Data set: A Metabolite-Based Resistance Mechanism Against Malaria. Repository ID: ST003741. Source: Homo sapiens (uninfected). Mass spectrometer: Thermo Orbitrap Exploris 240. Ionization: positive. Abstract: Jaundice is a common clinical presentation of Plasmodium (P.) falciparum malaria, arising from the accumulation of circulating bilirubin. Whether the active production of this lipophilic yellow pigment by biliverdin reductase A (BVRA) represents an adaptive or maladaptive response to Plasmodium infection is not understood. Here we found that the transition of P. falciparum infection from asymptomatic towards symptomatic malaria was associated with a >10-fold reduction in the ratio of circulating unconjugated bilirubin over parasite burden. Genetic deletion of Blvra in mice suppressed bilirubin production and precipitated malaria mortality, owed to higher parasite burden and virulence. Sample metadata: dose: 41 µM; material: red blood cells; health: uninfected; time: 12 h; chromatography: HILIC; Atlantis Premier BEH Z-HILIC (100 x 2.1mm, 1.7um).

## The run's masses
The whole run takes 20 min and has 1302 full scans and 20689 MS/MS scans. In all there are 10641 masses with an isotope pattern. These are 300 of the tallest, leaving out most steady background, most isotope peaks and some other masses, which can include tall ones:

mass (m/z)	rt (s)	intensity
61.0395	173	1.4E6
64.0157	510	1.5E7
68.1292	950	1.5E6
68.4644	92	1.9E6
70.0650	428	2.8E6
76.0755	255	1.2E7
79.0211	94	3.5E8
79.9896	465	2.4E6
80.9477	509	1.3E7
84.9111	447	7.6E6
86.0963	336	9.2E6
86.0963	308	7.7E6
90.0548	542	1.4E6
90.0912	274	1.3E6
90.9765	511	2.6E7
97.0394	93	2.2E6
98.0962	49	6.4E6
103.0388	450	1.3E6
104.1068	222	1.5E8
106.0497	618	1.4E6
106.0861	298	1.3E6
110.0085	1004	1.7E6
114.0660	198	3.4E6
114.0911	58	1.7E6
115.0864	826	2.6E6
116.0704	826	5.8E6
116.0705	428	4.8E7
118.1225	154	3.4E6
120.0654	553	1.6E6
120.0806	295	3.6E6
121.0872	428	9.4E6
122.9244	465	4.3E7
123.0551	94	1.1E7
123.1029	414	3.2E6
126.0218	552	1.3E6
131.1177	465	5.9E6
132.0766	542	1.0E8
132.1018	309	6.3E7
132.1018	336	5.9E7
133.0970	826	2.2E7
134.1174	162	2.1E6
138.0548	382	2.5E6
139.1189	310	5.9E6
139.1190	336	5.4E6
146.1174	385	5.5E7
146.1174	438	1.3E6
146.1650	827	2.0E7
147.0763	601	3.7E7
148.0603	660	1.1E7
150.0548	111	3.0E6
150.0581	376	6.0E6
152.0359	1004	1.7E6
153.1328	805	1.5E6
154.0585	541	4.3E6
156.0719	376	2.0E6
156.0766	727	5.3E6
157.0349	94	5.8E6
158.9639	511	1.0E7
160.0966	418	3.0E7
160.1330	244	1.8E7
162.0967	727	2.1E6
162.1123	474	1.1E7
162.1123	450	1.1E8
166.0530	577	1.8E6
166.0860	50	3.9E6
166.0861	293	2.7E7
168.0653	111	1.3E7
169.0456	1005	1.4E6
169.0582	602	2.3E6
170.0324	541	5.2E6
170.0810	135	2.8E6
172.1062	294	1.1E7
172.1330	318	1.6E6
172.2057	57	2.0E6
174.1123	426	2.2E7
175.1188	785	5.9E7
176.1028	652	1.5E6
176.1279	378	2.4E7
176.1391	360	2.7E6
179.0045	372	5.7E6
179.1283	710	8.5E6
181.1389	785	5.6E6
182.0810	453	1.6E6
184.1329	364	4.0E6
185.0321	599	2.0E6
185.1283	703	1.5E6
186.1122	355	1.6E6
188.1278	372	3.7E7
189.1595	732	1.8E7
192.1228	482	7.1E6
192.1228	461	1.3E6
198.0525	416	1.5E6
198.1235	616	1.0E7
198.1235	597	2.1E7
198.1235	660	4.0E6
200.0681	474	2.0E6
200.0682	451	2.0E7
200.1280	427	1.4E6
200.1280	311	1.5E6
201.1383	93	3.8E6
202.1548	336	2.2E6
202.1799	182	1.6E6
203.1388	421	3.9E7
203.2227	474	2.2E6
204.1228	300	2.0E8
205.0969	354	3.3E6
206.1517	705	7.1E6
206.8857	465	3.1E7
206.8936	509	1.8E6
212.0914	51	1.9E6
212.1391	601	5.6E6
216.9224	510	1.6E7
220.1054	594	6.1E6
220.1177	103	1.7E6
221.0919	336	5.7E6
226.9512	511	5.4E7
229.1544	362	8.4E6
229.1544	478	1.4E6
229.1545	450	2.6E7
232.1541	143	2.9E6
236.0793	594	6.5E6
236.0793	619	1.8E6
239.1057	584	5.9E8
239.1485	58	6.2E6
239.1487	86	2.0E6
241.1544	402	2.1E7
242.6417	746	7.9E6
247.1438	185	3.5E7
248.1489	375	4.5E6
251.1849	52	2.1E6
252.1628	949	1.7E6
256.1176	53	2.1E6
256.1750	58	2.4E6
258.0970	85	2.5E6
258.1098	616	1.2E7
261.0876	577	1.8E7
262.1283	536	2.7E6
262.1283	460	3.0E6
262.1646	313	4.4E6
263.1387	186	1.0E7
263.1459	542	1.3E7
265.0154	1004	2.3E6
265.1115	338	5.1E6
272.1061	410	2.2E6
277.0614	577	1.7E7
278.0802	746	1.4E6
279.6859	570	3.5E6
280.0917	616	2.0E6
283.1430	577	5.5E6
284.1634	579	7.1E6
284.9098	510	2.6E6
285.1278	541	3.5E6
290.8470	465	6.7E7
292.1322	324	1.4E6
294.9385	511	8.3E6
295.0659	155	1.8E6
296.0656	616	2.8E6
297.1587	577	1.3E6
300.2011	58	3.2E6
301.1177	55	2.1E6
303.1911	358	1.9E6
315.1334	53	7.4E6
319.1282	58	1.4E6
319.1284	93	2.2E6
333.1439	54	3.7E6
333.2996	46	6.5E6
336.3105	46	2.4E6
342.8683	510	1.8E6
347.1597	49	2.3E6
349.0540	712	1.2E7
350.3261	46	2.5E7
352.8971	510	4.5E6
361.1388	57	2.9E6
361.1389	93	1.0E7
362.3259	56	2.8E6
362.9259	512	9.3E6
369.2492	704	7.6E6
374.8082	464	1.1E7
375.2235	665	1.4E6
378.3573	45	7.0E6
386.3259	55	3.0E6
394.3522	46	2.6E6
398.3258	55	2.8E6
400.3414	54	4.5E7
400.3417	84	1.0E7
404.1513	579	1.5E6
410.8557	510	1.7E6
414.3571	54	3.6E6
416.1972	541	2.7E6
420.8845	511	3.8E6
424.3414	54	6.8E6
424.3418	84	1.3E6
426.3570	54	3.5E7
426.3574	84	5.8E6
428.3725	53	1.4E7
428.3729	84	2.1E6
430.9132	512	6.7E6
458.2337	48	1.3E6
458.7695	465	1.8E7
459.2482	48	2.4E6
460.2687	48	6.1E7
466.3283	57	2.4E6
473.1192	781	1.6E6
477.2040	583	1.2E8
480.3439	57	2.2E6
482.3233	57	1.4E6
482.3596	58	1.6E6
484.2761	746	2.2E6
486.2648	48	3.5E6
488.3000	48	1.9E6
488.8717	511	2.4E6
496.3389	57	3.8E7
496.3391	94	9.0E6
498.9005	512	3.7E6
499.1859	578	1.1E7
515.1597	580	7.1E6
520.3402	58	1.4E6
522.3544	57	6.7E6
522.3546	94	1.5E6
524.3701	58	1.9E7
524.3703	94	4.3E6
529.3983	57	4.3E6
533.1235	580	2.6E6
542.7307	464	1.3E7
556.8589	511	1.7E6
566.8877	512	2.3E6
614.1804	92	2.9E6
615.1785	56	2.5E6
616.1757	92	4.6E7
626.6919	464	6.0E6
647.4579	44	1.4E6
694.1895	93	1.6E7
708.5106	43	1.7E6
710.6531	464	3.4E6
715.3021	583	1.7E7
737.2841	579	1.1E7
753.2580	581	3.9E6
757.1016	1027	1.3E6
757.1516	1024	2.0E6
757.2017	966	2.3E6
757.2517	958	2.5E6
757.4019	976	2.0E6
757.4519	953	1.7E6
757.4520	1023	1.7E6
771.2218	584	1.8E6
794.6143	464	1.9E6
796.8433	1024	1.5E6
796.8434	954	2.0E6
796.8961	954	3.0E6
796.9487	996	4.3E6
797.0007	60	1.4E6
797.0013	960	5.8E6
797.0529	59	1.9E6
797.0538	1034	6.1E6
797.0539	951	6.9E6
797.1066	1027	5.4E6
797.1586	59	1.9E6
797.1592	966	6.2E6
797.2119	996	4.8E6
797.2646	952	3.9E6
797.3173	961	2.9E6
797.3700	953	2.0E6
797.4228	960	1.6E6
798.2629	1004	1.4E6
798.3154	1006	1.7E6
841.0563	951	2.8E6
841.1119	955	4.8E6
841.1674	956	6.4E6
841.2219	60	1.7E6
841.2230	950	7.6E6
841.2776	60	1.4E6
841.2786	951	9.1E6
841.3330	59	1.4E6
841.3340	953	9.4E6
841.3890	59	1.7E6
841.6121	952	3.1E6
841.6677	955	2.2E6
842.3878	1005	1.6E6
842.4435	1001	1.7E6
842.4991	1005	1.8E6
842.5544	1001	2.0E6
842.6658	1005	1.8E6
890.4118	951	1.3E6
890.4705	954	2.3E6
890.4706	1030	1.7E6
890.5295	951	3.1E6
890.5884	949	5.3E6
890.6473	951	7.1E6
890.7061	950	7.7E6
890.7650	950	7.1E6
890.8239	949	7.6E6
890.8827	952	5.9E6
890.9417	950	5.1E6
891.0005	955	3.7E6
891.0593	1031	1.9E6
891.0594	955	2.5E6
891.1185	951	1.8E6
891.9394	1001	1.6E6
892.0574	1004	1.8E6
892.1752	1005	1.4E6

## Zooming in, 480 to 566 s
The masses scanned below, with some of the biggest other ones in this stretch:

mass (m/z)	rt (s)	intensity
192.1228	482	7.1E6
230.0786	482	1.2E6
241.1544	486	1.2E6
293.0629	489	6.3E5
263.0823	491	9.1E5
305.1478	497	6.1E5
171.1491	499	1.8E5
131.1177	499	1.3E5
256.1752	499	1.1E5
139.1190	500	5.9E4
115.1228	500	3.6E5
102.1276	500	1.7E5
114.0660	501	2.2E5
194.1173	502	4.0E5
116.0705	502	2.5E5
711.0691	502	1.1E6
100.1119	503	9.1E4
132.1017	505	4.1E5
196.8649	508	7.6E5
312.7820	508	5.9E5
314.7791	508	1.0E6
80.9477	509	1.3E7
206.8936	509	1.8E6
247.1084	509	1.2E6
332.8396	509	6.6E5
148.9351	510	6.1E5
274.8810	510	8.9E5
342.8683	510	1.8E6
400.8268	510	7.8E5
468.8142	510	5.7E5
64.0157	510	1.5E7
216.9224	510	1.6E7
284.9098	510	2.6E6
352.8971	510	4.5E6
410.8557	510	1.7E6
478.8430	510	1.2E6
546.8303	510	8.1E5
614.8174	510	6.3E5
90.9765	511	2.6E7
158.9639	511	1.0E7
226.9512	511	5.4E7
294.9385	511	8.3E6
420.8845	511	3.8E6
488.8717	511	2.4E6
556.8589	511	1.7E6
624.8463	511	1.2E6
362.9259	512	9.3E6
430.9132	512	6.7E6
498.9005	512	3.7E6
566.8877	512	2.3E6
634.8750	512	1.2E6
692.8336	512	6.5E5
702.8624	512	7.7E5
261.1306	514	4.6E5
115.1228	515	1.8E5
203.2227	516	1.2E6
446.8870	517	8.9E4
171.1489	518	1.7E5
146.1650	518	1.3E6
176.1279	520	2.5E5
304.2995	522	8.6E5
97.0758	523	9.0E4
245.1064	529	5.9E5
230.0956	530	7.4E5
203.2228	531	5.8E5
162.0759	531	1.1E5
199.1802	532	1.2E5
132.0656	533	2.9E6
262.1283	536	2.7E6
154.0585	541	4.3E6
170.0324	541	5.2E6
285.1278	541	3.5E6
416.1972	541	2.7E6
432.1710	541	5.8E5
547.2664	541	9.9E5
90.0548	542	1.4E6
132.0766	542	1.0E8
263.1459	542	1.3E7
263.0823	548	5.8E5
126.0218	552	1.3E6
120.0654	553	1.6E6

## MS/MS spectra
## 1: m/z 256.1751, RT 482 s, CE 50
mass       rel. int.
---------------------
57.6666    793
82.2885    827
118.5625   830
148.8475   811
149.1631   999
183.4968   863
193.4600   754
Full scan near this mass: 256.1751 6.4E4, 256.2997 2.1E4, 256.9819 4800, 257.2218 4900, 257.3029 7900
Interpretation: Ion formula probably C10H26NO6+. This ion alone may not settle the call. Some main peaks are unassigned, so the spectrum may be mixed.

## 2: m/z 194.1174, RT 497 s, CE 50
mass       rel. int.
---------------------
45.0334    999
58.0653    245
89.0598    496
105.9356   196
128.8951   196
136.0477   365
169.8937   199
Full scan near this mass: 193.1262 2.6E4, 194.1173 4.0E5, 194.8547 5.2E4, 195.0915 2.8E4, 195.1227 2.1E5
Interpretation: By mass alone: 89.0598 C4H9O2+, 58.0653 C3H8N+, 45.0334 C2H5O+. Often a marker: 89.0598 (polyethylene glycol unit); isomers are possible.

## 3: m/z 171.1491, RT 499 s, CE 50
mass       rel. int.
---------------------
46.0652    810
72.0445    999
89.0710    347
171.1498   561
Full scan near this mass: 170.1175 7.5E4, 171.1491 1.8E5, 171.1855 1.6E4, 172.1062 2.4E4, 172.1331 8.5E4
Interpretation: C9H19N2O+; most likely C9H18N2O as [M+H]+. No structure assigned. (p = 0.86).
Peaks: 171.1498: C9H19N2O+ (precursor) | 89.0710: C3H9N2O+ loss of C6H10 | 72.0445: C3H6NO+ loss of C6H13N | 46.0652: C2H8N+
Possible structures for C9H18N2O [M+H]+ (probability): 3-Cyclohexyl-1,1-dimethylurea, CN(C)C(=O)NC1CCCCC1, p=0.15 | something else, p=0.85

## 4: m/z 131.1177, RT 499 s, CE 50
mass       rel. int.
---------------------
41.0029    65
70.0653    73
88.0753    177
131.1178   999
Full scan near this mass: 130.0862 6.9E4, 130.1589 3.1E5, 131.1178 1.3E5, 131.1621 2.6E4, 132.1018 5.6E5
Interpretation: C6H15N2O+; most likely C6H14N2O as [M+H]+. No structure assigned. (p = 0.82).
Peaks: 131.1178: C6H15N2O+ (precursor) | 88.0753: C4H10NO+ loss of C2H5N | 70.0653: C4H8N+ loss of C2H7NO | 41.0029: C2HO+
Possible structures for C6H14N2O [M+H]+ (probability): 1-Piperazineethanol, OCCN1CCNCC1, p=0.10 | something else, p=0.90

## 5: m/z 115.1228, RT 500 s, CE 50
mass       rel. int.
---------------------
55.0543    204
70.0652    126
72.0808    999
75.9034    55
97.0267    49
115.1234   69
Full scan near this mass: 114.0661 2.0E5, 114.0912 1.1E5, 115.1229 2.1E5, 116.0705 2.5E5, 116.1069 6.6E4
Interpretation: C6H15N2+; most likely C6H14N2 as [M+H]+. No structure assigned. (p = 0.74).
Peaks: 115.1234: C6H15N2+ (precursor) | 72.0808: C4H10N+ loss of C2H5N | 70.0652: C4H8N+ loss of C2H7N | 55.0543: C4H7+ loss of C2H8N2
Possible structures for C6H14N2 [M+H]+ (probability): 2,4,5-trimethylimidazolidine, CC1NC(C)C(C)N1, p=0.05 | 2-methyl-1,3-diazepane, CC1NCCCCN1, p=0.04 | N'-ethenylbutane-1,4-diamine, C=CNCCCCN, p=0.04 | 2-(aziridin-1-yl)-2-methylpropan-1-amine, CC(C)(CN)N1CC1, p=0.03 | something else, p=0.84

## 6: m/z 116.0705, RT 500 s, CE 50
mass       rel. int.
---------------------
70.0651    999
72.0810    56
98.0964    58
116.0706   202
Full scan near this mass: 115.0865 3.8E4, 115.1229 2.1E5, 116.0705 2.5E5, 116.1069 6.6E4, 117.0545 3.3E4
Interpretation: C5H10NO2+; most likely C5H9NO2 as [M+H]+. No structure assigned. (p = 0.81).
Peaks: 116.0706: C5H10NO2+ (precursor) | 72.0810: C4H10N+ loss of CO2 | 70.0651: C4H8N+ loss of CH2O2
Possible structures for C5H9NO2 [M+H]+ (probability): Proline, O=C(O)C1CCCN1, p=0.37 | Allylglycine, C=CCC(N)C(=O)O, p=0.04 | something else, p=0.59

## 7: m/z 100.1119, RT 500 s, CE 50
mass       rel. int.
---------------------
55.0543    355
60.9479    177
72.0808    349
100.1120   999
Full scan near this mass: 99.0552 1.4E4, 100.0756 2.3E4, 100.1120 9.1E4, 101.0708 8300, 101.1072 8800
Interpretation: C6H14N+; most likely C6H13N as [M+H]+. No structure assigned. (p = 0.74).
Peaks: 100.1120: C6H14N+ (precursor) | 72.0808: C4H10N+ loss of C2H4 | 55.0543: C4H7+ loss of C2H7N
Possible structures for C6H13N [M+H]+ (probability): 1,2,3-trimethylcyclopropan-1-amine, CC1C(C)C1(C)N, p=0.15 | N-ethylbut-3-en-2-amine, C=CC(C)NCC, p=0.06 | N-ethylbut-1-en-2-amine, C=C(CC)NCC, p=0.05 | something else, p=0.74

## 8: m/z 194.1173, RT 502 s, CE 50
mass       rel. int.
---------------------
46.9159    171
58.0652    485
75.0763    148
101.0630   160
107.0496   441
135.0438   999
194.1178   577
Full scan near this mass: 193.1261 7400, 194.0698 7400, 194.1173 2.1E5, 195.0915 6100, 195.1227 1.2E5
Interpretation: Losses from the precursor: C3H9N to 135.0438. By mass alone: 58.0652 C3H8N+.

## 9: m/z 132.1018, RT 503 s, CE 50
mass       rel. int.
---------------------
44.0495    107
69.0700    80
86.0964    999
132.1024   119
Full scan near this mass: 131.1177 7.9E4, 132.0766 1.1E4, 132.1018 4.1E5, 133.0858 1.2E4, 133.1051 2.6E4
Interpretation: Likely Leucine, CC(C)CC(N)C(=O)O or a close isomer (C6H13NO2, [M+H]+). (p = 0.82).
Peaks: 132.1024: C6H14NO2+ (precursor) | 86.0964: C5H12N+ loss of CH2O2 | 69.0700: C5H9+ loss of CH5NO2 | 44.0495: C2H6N+ loss of C4H8O2

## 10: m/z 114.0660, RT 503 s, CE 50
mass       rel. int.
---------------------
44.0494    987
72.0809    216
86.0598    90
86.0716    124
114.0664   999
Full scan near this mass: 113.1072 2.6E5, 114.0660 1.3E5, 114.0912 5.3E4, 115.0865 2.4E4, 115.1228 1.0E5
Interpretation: Likely Creatinine, CN1CC(=O)NC1=N (C4H7N3O, [M+H]+). (p = 0.87).
Peaks: 114.0664: C4H8N3O+ (precursor) | 86.0716: C3H8N3+ loss of CO | 44.0494: C2H6N+ loss of C2H2N2O
Possible structures for C4H7N3O [M+H]+ (probability): Creatinine, CN1CC(=O)NC1=N, p=0.87 | something else, p=0.13

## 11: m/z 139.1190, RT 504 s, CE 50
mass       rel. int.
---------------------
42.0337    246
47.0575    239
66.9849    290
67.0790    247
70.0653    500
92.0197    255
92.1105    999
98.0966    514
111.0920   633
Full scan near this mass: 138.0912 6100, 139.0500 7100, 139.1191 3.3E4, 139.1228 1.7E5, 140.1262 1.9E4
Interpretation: The ion at 70.0653 would be the monomer if this is a proton-bound dimer. The spectrum may be mixed.

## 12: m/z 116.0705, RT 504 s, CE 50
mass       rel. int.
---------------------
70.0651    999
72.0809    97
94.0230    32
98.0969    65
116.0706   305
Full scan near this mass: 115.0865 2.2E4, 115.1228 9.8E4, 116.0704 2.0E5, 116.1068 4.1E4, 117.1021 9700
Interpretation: C5H10NO2+; most likely C5H9NO2 as [M+H]+. No structure assigned. (p = 0.83).
Peaks: 116.0706: C5H10NO2+ (precursor) | 72.0809: C4H10N+ loss of CO2 | 70.0651: C4H8N+ loss of CH2O2
Possible structures for C5H9NO2 [M+H]+ (probability): Proline, O=C(O)C1CCCN1, p=0.37 | Allylglycine, C=CCC(N)C(=O)O, p=0.04 | something else, p=0.59

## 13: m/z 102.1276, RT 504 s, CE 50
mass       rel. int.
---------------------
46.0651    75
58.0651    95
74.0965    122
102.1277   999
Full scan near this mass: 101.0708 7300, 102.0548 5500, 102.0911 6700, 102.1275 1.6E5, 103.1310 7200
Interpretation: Likely Triethylamine, CCN(CC)CC (C6H15N, [M+H]+). (p = 0.71).
Peaks: 102.1277: C6H16N+ (precursor) | 74.0965: C4H12N+ loss of C2H4 | 58.0651: C3H8N+ loss of C3H8 | 46.0651: C2H8N+ loss of C4H8
Possible structures for C6H15N [M+H]+ (probability): Triethylamine, CCN(CC)CC, p=0.71 | something else, p=0.29

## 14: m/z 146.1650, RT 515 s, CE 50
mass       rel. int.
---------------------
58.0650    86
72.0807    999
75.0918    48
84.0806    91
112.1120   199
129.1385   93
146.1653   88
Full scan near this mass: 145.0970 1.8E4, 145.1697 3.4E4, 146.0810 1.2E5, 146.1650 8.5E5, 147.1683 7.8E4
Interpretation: Level 2: spermidine | C7H19N3 | [M+H]+ | C(N)CCNCCCCN.
Peaks: 146.1653: C7H20N3+ (precursor) | 129.1385: C7H17N2+ loss of NH3 | 75.0918: C3H11N2+ loss of C4H9N | 72.0807: C4H10N+ (piece *CCCCN) | 58.0650: C3H8N+ loss of C4H12N2

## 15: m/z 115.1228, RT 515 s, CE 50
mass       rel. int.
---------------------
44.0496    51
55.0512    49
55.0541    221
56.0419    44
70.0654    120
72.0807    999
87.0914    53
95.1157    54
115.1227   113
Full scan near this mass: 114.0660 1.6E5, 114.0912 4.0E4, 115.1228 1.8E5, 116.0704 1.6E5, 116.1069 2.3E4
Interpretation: C6H15N2+; most likely C6H14N2 as [M+H]+. No structure assigned. (p = 0.72).
Peaks: 115.1227: C6H15N2+ (precursor) | 87.0914: C4H11N2+ loss of C2H4 | 72.0807: C4H10N+ loss of C2H5N | 70.0654: C4H8N+ loss of C2H7N | 55.0541: C4H7+ loss of C2H8N2 | 44.0496: C2H6N+ loss of C4H9N
Possible structures for C6H14N2 [M+H]+ (probability): 2,4,5-trimethylimidazolidine, CC1NC(C)C(C)N1, p=0.05 | 2-methyl-1,3-diazepane, CC1NCCCCN1, p=0.04 | N'-ethenylbutane-1,4-diamine, C=CNCCCCN, p=0.04 | 2-(aziridin-1-yl)-2-methylpropan-1-amine, CC(C)(CN)N1CC1, p=0.03 | something else, p=0.84

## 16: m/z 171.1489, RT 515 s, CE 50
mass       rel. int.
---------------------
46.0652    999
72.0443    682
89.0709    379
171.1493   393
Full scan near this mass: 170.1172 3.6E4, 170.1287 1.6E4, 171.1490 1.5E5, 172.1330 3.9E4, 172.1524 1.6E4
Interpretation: Best structure, with high confidence: 3-Cyclohexyl-1,1-dimethylurea, CN(C)C(=O)NC1CCCCC1 (C9H18N2O, [M+H]+). (p = 0.90).
Peaks: 171.1493: C9H19N2O+ (precursor) | 89.0709: C3H9N2O+ loss of C6H10 | 72.0443: C3H6NO+ loss of C6H13N | 46.0652: C2H8N+
Possible structures for C9H18N2O [M+H]+ (probability): 3-Cyclohexyl-1,1-dimethylurea, CN(C)C(=O)NC1CCCCC1, p=0.90 | something else, p=0.10

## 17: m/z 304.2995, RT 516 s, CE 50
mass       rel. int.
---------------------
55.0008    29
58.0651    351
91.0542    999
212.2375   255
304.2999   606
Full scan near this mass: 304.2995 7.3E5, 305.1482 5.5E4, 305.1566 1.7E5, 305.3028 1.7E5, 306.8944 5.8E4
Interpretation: [M]+ of C21H38N: Benzododecinium, CCCCCCCCCCCC[N+](C)(C)Cc1ccccc1, or an isomer much like it. (p = 0.97).
Peaks: 304.2999: C21H38N+ (precursor) | 212.2375: C14H30N+ loss of C7H8 | 91.0542: C7H7+ | 58.0651: C3H8N+

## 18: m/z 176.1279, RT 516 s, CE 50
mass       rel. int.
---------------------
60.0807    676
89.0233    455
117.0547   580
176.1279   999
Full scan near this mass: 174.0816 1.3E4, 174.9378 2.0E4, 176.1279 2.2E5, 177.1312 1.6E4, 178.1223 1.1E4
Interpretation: Ion formula C8H18NO3+; adduct and structure open. (p = 1.00).
Peaks: 176.1279: C8H18NO3+ (precursor) | 117.0547: C5H9O3+ loss of C3H9N | 89.0233: C3H5O3+ loss of C5H13N | 60.0807: C3H10N+

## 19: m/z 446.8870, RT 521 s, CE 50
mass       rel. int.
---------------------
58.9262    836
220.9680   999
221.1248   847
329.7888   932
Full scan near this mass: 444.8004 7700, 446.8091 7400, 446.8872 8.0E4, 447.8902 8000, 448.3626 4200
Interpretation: Likely inorganic or metal-containing ion. (p = 0.65)

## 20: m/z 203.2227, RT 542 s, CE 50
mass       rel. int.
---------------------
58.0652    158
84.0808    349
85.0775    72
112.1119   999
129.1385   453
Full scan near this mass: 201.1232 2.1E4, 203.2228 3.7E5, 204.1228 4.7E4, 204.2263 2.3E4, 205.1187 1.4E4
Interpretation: Best structure, with high confidence: Spermine, NCCCNCCCCNCCCN (C10H26N4, [M+H]+). Some main peaks are unassigned, so the spectrum may be mixed.

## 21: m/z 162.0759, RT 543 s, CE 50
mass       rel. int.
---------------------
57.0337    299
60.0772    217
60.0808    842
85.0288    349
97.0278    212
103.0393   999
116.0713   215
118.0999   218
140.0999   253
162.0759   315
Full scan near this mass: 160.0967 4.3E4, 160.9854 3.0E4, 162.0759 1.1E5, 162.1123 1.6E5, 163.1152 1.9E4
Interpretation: C6H12NO4+; most likely C6H11NO4 as [M+H]+. No structure assigned. (p = 0.81) The spectrum may be mixed.
Peaks: 162.0759: C6H12NO4+ (precursor) | 116.0713: C5H10NO2+ loss of CH2O2 | 103.0393: C4H7O3+ loss of C2H5NO | 97.0278: C5H5O2+ | 85.0288: C4H5O2+ loss of C2H7NO2 | 60.0808: C3H10N+ | 57.0337: C3H5O+

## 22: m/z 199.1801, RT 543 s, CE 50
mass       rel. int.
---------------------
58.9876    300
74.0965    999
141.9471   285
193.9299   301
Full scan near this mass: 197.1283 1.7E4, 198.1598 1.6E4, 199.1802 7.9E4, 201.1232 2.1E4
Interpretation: Ion formula probably C11H23N2O+. (p = 0.51).
Peaks: 74.0965: C4H12N+

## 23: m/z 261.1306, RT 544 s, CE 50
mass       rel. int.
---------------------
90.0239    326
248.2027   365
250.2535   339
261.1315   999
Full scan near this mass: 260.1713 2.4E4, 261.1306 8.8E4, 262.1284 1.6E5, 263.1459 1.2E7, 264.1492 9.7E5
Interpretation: Ion formula C10H22NaO6+; adduct and structure open. This ion alone may not settle the call.

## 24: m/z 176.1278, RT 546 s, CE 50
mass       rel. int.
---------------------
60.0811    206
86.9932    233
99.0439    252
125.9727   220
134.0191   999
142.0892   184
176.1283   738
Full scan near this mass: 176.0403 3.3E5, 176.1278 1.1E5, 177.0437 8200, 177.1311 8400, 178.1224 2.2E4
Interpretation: Ion formula probably C8H18NO3+. A better scan would help confirm this. Some main peaks are unassigned, so the spectrum may be mixed. The spectrum may be mixed.

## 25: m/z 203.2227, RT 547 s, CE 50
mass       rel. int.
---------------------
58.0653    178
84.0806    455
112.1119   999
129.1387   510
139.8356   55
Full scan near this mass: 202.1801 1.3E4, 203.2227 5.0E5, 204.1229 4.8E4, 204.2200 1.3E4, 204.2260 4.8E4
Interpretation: Best structure, with high confidence: Spermine, NCCCNCCCCNCCCN (C10H26N4, [M+H]+). (p = 0.92).
Peaks: 129.1387: C7H17N2+ (piece *CCCCNCCCN) | 84.0806: C5H10N+ | 58.0653: C3H8N+
Possible structures for C10H26N4 [M+H]+ (probability): Spermine, NCCCNCCCCNCCCN, p=0.92 | something else, p=0.08

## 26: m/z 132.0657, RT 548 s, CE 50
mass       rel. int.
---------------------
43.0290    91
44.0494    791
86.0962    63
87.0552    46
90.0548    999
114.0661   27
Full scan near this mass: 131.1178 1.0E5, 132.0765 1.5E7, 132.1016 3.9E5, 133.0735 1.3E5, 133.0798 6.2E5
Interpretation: Tentatively N-acetylalanine, CC(=O)NC(C)C(=O)O (C5H9NO3, [M+H]+). (p = 0.51) Likely class: Carboxylic acids and derivatives. A better scan would help confirm this. The spectrum may be mixed.
Peaks: 90.0548: C3H8NO2+ loss of C2H2O | 44.0494: C2H6N+ loss of C3H4O3
Possible structures for C5H9NO3 [M+H]+ (probability): N-acetylalanine, CC(=O)NC(C)C(=O)O, p=0.51 | something else, p=0.49

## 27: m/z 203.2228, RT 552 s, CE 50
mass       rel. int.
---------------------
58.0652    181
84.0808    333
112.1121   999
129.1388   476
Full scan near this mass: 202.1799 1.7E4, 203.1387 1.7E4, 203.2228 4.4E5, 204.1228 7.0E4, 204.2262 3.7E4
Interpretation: Best structure, with high confidence: Spermine, NCCCNCCCCNCCCN (C10H26N4, [M+H]+). Some main peaks are unassigned, so the spectrum may be mixed.

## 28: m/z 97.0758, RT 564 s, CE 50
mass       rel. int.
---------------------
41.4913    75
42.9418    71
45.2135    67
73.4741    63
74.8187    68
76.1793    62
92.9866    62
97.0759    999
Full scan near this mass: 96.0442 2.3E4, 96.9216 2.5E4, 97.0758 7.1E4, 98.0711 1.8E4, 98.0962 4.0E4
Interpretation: Ion formula C5H9N2+; adduct and structure open. A better scan would help confirm this.

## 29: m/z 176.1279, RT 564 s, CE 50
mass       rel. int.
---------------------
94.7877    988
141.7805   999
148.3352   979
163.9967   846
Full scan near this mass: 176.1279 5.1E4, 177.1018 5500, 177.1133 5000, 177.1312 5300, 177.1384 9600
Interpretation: Ion formula probably C8H18NO3+. A better scan would help confirm this. Some main peaks are unassigned, so the spectrum may be mixed.

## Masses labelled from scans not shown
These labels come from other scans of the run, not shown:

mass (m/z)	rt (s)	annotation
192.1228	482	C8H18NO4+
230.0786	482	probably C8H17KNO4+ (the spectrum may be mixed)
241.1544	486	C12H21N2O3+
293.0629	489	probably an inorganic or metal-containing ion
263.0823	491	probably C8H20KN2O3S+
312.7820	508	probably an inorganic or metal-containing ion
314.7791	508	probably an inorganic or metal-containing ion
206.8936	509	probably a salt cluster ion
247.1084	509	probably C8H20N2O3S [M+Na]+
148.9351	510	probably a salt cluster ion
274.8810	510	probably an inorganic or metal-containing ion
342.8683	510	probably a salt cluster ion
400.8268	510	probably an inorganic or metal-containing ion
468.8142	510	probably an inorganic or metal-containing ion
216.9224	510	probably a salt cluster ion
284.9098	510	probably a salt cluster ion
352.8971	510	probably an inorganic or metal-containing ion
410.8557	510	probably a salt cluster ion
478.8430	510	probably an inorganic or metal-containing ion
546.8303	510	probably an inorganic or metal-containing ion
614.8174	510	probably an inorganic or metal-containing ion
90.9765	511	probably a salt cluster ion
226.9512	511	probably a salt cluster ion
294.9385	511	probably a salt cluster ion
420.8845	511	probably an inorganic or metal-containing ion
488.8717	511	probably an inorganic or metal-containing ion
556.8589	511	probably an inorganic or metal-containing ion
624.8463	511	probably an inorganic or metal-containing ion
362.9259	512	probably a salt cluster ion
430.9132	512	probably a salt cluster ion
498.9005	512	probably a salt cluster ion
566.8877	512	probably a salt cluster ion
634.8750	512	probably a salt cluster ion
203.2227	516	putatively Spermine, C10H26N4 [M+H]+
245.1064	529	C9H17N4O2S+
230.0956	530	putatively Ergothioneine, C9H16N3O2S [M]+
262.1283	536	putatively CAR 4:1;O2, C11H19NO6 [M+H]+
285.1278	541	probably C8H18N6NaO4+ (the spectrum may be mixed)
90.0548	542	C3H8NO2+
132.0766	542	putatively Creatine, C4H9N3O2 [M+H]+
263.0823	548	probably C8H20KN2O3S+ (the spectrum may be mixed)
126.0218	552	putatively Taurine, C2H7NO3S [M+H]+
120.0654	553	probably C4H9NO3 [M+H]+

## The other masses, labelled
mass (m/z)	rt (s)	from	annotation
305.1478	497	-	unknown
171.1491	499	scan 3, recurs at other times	probably C9H18N2O [M+H]+ (perhaps background, or a peak's tail)
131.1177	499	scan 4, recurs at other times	probably C6H14N2O [M+H]+ (perhaps background, or a peak's tail)
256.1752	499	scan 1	tentatively C10H26NO6+ (the spectrum may be mixed)
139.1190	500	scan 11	unknown
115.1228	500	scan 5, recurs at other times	probably C6H14N2 [M+H]+ (perhaps background, or a peak's tail)
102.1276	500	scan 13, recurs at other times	likely Triethylamine, C6H15N [M+H]+, usually a lab contaminant (perhaps background, or a peak's tail)
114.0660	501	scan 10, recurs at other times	likely Creatinine, C4H7N3O [M+H]+ (perhaps background, or a peak's tail)
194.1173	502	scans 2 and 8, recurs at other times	unknown (perhaps background, or a peak's tail)
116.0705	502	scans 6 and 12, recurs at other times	probably C5H9NO2 [M+H]+ (perhaps background, or a peak's tail)
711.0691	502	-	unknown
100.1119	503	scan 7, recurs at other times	probably C6H13N [M+H]+ (perhaps background, or a peak's tail)
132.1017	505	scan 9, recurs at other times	likely Leucine or an isomer, C6H13NO2 [M+H]+ (perhaps background, or a peak's tail)
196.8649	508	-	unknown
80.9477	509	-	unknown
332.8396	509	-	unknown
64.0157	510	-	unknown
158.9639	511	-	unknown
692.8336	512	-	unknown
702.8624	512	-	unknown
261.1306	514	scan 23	probably C10H22NaO6+
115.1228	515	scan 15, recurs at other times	probably C6H14N2 [M+H]+ (perhaps background, or a peak's tail)
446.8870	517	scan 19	probably an inorganic or metal-containing ion
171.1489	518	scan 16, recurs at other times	3-Cyclohexyl-1,1-dimethylurea, C9H18N2O [M+H]+ (perhaps background, or a peak's tail)
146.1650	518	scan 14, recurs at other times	putatively spermidine, C7H19N3 [M+H]+ (perhaps background, or a peak's tail)
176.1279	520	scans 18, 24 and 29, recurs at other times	C8H18NO3+ (perhaps background, or a peak's tail)
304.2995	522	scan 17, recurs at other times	Benzododecinium or an isomer, C21H38N [M]+, usually a lab contaminant (perhaps background, or a peak's tail)
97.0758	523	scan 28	probably C5H9N2+
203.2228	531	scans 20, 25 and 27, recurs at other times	likely Spermine, C10H26N4 [M+H]+ (the spectrum may be mixed) (perhaps background, or a peak's tail)
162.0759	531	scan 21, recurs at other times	probably C6H11NO4 [M+H]+ (the spectrum may be mixed) (perhaps background, or a peak's tail)
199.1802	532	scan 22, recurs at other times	tentatively C11H23N2O+ (perhaps background, or a peak's tail)
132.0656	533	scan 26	tentatively N-acetylalanine, C5H9NO3 [M+H]+ (the spectrum may be mixed)
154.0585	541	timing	probably [M+Na]+ of the molecule that gives 132.0766 (putatively Creatine)
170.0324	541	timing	probably [M+K]+ of the molecule that gives 132.0766 (putatively Creatine)
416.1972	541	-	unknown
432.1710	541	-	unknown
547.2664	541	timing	probably [2M+Na]+ of the molecule that gives 285.1278 (C8H18N6O4)
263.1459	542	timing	probably [2M+H]+ of the molecule that gives 132.0766 (putatively Creatine)

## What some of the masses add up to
- At 541 s, 2 masses probably come from one molecule, C8H18N6O4: 285.1278 [M+Na]+ and 547.2664 [2M+Na]+.
- At 542 s, 4 masses probably come from one molecule, putatively Creatine (C4H9N3O2): 132.0766 [M+H]+, 154.0585 [M+Na]+, 170.0324 [M+K]+ and 263.1459 [2M+H]+.